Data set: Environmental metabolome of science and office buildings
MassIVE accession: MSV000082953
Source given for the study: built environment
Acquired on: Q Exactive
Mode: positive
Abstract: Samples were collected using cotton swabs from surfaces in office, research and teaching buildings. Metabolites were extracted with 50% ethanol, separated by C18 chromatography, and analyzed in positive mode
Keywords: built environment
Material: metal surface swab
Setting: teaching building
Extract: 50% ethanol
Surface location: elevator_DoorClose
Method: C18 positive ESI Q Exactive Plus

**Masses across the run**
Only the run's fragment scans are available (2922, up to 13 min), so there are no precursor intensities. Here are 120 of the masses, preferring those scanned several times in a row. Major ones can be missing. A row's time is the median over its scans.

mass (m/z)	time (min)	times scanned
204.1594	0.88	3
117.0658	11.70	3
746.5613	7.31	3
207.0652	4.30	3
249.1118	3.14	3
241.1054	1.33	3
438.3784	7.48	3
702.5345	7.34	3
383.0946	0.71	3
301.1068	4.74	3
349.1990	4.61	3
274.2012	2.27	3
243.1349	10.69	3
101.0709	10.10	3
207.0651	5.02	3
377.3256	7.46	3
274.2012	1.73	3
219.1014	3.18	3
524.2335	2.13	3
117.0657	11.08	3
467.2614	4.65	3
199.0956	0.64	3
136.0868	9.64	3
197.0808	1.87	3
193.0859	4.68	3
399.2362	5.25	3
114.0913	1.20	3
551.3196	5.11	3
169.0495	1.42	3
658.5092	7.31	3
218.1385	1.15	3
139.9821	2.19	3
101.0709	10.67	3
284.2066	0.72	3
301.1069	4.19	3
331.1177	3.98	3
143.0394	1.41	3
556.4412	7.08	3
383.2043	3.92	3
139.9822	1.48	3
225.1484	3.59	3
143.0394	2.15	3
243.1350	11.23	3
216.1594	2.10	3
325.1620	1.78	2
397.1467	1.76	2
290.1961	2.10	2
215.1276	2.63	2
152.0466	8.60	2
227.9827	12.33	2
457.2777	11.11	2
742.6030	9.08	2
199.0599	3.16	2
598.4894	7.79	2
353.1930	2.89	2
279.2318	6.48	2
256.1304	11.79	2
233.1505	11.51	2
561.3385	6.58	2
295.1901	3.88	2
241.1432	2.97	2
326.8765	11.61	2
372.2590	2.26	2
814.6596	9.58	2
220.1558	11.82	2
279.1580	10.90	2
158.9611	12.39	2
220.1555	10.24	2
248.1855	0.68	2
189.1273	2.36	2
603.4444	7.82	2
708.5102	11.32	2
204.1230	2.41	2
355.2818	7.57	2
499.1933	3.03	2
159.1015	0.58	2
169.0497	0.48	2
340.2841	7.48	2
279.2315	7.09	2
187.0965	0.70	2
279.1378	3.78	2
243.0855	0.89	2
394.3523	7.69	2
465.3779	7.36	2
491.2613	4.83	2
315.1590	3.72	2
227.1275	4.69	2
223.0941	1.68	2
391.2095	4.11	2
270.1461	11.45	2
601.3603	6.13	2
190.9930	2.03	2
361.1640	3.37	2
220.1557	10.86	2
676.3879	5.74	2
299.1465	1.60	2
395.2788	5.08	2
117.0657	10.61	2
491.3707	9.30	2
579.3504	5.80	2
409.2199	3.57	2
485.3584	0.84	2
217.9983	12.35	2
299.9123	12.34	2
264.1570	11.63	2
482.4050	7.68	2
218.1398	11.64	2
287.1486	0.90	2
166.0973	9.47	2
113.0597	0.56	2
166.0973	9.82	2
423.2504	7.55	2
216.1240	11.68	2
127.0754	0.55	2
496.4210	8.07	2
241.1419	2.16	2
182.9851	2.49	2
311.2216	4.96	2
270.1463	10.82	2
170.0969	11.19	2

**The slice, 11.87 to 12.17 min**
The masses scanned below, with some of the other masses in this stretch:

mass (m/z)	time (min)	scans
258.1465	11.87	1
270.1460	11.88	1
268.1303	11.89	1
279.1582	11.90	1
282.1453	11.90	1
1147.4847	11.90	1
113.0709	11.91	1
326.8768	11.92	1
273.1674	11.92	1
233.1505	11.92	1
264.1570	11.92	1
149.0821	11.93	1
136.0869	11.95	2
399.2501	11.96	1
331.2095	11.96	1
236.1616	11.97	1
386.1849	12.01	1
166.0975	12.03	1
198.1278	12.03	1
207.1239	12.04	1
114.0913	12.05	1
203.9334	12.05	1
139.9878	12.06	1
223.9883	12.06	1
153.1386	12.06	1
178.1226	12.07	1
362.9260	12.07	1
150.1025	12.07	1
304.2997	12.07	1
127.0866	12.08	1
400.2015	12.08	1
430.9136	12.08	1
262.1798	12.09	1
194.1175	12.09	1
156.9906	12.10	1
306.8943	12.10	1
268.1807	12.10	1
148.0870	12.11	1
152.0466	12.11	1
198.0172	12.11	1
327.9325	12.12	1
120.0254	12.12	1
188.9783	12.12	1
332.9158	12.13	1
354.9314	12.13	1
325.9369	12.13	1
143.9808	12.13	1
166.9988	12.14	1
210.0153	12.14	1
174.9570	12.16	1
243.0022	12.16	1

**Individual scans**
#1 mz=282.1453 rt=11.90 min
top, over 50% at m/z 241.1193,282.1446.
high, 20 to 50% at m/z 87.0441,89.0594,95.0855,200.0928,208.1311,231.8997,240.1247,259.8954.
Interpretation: Best ion formula, uncertain: C13H20N3O4+. This spectrum alone may not be enough to confirm it. Confidence 0.67.

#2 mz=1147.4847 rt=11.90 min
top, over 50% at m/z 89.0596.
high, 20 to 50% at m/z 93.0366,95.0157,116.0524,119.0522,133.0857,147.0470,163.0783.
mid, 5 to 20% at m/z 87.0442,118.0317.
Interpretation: Small ions: 133.0857 C6H13O3+, 89.0596 C4H9O2+, 87.0442 C4H7O2+. Commonly read as 133.0857 (polyethylene glycol unit), 89.0596 (polyethylene glycol unit), though other structures fit. No confident formula. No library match.

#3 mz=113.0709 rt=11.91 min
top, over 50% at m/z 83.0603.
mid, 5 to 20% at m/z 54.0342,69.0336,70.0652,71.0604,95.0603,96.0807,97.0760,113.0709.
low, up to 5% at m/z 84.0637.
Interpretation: Neutral losses: CH2O to 83.0603, HNCO to 70.0652. Ion C5H9N2O+, likely [M+H]+ of C5H8N2O; structure open. Confidence 0.76.

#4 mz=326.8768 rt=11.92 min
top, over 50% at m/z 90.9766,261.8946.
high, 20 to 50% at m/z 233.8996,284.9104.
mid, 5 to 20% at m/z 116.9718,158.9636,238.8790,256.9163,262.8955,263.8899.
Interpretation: Reads as inorganic or metal-containing ion. Confidence 0.80.

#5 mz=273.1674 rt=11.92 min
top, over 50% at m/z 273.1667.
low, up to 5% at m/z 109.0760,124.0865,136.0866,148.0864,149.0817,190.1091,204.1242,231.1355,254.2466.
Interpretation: Small ions: 149.0817 C7H9N4+, 148.0864 C8H10N3+, 136.0866 C7H10N3+, 124.0865 C6H10N3+, 109.0760 C6H9N2+. No confident formula. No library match.

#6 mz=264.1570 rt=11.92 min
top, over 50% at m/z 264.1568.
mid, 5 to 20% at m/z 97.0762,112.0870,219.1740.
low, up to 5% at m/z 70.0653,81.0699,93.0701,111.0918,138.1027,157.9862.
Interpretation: Small ions: 112.0870 C5H10N3+, 111.0918 C6H11N2+, 97.0762 C5H9N2+, 81.0699 C6H9+, 70.0653 C4H8N+. Commonly read as 70.0653 (proline immonium), though other structures fit. No confident formula. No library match.

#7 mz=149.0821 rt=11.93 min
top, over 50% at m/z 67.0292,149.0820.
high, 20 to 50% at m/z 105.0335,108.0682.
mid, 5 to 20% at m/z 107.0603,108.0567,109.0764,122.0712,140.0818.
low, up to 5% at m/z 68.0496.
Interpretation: Neutral losses: HCN to 122.0712. Ion C7H9N4+, likely [M+H]+ of C7H8N4; structure open. Confidence 0.80.
Ranked candidates for C7H8N4 [M+H]+: (4,6-Dimethylpyrimidin-2-yl)cyanamide, Cc1cc(C)nc(NC#N)n1: 18%; (2,6-dimethylpyrimidin-4-yl)cyanamide, Cc1cc(NC#N)nc(C)n1: 10%; 5,7-dimethyl-[1,2,4]triazolo[1,5-a]pyrimidine, Cc1cc(C)n2ncnc2n1: 6%; none of these: 66%

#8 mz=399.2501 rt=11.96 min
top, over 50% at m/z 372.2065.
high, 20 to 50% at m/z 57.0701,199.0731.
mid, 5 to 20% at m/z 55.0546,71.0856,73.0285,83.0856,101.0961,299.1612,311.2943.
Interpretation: Tri(butoxyethyl)phosphate, CCCCOCCOP(=O)(OCCOCCCC)OCCOCCCC; C18H39O7P, [M+H]+. No standard was run. Confidence 0.93.
Ranked candidates for C18H39O7P [M+H]+: Tri(butoxyethyl)phosphate, CCCCOCCOP(=O)(OCCOCCCC)OCCOCCCC: 93%; none of these: 7%

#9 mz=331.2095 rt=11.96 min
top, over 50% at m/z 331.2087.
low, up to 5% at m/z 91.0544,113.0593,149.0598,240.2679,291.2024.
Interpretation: Small ions: 113.0593 C6H9O2+, 91.0544 C7H7+. Commonly read as 91.0544 (benzyl or tropylium), though other structures fit. No confident formula. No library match.

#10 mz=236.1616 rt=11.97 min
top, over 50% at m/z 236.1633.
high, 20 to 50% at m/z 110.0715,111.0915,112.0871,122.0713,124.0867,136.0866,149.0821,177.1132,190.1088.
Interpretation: The ion is C12H23NNaO2+. This ion alone may not settle the call.

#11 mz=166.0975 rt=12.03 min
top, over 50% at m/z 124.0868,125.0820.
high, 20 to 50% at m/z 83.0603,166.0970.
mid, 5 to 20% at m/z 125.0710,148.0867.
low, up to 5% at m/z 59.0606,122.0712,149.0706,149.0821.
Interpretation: Neutral losses: H2O to 148.0867, C2H2O to 124.0868. Ion C8H12N3O+, likely [M+H]+ of C8H11N3O; structure open. Confidence 0.89.
Ranked candidates for C8H11N3O [M+H]+: N-(2,5-dimethylpyrimidin-4-yl)acetamide, CC(=O)Nc1nc(C)ncc1C (in silico): 9%; CC(=O)Nc1cnc(C)nc1C (in silico): 4%; CC(=O)Nc1nc(C)cnc1C (in silico): 4%; none of these: 83%

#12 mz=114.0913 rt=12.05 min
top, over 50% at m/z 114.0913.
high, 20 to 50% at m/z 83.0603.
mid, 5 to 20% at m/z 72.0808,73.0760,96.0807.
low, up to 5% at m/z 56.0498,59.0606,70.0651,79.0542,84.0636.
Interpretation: Neutral losses: H2O to 96.0807, H2O + NH3 to 79.0542, C2H2O to 72.0808. Ion C6H12NO+, likely [M+H]+ of C6H11NO; structure open.

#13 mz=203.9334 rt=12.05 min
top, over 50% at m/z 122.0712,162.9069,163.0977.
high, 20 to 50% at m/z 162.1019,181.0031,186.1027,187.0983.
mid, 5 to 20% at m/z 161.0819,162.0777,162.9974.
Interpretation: No confident formula. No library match.

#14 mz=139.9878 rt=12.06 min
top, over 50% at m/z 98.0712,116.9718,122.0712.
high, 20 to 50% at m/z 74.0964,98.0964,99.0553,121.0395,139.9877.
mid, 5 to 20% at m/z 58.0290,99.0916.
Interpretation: Reads as inorganic or metal-containing ion. This scan alone may not settle the call. Confidence 0.78.

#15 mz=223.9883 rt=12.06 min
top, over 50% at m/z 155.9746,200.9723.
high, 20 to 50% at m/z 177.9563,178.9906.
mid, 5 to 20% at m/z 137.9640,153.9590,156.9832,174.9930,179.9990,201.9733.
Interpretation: Reads as inorganic or metal-containing ion. Confidence 0.80.

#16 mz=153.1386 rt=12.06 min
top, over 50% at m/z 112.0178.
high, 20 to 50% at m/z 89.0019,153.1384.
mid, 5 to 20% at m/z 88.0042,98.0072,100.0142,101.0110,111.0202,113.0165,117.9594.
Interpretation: The ion is C9H17N2+. This scan alone may not settle the call. Some main peaks are unassigned, so the spectrum may be mixed.

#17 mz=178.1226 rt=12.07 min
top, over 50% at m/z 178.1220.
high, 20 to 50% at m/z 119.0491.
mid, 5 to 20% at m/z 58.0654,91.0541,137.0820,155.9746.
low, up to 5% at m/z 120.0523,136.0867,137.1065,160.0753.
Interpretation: Neutral losses: C3H9N to 119.0491. Ion C11H16NO+, likely [M]+ of C11H16NO; structure open. Confidence 0.84.
Ranked candidates for C11H16NO [M]+: trimethyl(phenacyl)azanium, C[N+](C)(C)CC(=O)c1ccccc1: 17%; (3-formylphenyl)methyl-trimethylazanium, C[N+](C)(C)Cc1cccc(C=O)c1: 4%; (2-formylphenyl)methyl-trimethylazanium, C[N+](C)(C)Cc1ccccc1C=O: 3%; none of these: 76%

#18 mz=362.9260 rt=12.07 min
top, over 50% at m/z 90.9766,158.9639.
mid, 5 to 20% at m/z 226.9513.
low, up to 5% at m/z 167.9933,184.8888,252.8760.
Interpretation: Reads as salt cluster ion. Confidence 0.80.

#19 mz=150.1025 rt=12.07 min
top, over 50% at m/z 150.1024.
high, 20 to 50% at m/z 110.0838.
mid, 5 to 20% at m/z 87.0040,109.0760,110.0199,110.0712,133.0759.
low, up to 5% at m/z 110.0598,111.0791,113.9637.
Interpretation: Neutral losses: NH3 to 133.0759. Best ion formula, uncertain: C8H12N3+. Confidence 0.78.

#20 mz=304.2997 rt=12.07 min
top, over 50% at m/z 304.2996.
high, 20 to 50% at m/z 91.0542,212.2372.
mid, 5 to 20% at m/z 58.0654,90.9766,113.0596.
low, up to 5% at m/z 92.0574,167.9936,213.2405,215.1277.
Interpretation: Likely Benzododecinium, CCCCCCCCCCCC[N+](C)(C)Cc1ccccc1 or a close isomer (C21H38N, [M]+). Confidence 0.70. Likely class: Benzene and substituted derivatives.

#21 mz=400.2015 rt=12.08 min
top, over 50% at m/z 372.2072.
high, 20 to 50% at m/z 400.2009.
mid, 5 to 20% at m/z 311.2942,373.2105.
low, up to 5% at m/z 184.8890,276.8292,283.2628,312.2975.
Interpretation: Neutral losses: CO to 372.2072. Ranked ion formulas (unconfirmed): C25H26N3O2+ 0.28. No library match.

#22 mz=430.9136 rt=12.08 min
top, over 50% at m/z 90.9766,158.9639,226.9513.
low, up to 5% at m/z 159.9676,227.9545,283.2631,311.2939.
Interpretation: Reads as salt cluster ion. Confidence 0.80.

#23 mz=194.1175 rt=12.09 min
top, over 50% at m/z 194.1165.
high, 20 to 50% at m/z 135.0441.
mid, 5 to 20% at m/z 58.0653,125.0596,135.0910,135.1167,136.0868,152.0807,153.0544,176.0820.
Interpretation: Neutral losses: C3H9N to 135.0441. Ion C11H16NO2+, likely [M+H]+ of C11H15NO2; structure open.

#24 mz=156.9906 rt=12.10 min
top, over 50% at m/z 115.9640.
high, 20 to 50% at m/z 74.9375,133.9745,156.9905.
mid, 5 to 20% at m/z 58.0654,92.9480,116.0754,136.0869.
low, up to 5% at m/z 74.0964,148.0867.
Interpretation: Reads as nickel adduct ion (NiC4H7N2O+). Confidence 0.62.

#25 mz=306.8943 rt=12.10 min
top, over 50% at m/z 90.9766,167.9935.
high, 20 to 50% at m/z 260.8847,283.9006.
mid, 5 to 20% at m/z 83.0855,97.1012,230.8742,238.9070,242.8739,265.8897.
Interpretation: Reads as inorganic or metal-containing ion. This scan alone may not settle the call. Confidence 0.78.

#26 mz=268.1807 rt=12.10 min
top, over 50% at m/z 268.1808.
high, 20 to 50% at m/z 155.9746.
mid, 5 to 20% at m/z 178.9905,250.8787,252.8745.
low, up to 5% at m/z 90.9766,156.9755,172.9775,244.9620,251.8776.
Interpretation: Best ion formula, uncertain: C17H22N3+. This spectrum alone may not be enough to confirm it.

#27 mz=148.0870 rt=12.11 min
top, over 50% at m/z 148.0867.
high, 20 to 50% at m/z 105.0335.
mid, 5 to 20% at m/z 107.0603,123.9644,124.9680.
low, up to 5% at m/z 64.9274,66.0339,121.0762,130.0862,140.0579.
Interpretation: The ion is C8H10N3+. This scan alone may not settle the call.

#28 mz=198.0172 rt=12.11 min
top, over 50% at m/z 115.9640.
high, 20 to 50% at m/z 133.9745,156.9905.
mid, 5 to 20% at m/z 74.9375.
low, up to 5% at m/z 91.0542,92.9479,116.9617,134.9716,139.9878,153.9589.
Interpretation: Reads as inorganic or metal-containing ion. Confidence 0.80.

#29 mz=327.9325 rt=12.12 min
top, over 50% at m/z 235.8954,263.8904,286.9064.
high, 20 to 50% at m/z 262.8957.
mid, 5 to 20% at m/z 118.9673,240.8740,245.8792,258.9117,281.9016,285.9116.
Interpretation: Reads as inorganic or metal-containing ion. Confidence 0.80.

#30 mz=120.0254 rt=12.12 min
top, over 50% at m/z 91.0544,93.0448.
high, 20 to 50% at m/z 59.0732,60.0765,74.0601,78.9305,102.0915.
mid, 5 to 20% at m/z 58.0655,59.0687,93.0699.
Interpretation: No confident formula. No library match.

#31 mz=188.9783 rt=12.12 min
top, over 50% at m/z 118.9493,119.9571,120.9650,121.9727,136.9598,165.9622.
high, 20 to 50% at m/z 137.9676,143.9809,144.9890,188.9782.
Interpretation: Reads as inorganic or metal-containing ion. Confidence 0.80.

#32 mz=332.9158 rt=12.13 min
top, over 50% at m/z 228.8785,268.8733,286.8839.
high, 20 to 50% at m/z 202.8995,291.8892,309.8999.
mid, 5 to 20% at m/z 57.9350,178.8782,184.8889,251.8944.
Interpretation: Reads as inorganic or metal-containing ion. Confidence 0.80.

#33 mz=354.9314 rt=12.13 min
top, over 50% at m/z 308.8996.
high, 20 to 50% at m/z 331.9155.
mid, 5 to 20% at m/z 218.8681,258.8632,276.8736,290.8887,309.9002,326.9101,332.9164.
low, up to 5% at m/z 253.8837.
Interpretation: Reads as inorganic or metal-containing ion. Confidence 0.80.

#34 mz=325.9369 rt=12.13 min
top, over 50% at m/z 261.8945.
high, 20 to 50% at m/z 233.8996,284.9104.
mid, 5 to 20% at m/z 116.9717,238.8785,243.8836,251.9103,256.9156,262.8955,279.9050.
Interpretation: Reads as inorganic or metal-containing ion. Confidence 0.80.

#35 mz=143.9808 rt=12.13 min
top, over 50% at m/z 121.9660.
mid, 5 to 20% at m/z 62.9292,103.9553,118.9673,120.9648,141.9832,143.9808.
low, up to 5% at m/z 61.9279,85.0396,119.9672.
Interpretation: Reads as inorganic or metal-containing ion. Confidence 0.80.

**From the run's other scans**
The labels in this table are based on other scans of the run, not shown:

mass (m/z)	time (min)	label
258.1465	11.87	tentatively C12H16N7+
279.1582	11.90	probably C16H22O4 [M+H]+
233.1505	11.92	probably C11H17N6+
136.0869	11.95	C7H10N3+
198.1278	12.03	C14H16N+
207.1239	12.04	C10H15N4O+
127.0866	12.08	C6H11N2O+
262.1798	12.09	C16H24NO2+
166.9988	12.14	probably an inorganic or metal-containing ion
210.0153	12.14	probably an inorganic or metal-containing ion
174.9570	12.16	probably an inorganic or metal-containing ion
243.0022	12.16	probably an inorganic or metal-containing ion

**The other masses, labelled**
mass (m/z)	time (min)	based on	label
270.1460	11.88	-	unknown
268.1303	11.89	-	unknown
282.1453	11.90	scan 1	tentatively C13H20N3O4+
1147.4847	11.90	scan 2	unknown
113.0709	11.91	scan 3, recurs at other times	probably C5H8N2O [M+H]+ (perhaps background, or a peak's tail)
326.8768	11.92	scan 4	probably an inorganic or metal-containing ion
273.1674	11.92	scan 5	unknown
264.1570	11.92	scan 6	unknown
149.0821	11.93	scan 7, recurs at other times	probably C7H8N4 [M+H]+ (perhaps background, or a peak's tail)
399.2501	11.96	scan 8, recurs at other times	Tri(butoxyethyl)phosphate, C18H39O7P [M+H]+, usually a lab contaminant (perhaps background, or a peak's tail)
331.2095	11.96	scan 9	unknown
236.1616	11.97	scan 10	probably C12H23NNaO2+
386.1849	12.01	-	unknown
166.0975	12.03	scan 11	probably C8H11N3O [M+H]+
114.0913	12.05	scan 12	probably C6H11NO [M+H]+
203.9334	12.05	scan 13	unknown
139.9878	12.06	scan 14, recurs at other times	probably an inorganic or metal-containing ion (perhaps background, or a peak's tail)
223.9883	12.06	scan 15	probably an inorganic or metal-containing ion
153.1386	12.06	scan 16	probably C9H17N2+ (the spectrum may be mixed)
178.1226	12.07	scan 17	probably C11H16NO [M]+
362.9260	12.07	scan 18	probably a salt cluster ion
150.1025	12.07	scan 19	tentatively C8H12N3+
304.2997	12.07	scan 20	likely Benzododecinium or an isomer, C21H38N [M]+, usually a lab contaminant
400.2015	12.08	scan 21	unknown
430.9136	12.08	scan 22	probably a salt cluster ion
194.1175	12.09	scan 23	probably C11H15NO2 [M+H]+
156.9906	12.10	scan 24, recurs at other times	probably a nickel adduct ion (perhaps background, or a peak's tail)
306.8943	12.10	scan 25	probably an inorganic or metal-containing ion
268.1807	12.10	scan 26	tentatively C17H22N3+
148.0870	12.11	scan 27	probably C8H10N3+
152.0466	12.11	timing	probably [M+K]+ of the molecule that gives 114.0913 (C6H11NO)
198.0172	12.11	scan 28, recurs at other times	probably an inorganic or metal-containing ion (perhaps background, or a peak's tail)
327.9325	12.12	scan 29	probably an inorganic or metal-containing ion
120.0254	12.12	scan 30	unknown
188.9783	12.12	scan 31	probably an inorganic or metal-containing ion
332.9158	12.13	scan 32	probably an inorganic or metal-containing ion
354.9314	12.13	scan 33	probably an inorganic or metal-containing ion
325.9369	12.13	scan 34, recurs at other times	probably an inorganic or metal-containing ion (perhaps background, or a peak's tail)
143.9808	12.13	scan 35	probably an inorganic or metal-containing ion

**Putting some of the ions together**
- At 12.05 min, 2 masses probably come from one molecule, C6H11NO: 114.0913 [M+H]+ and 152.0466 [M+K]+.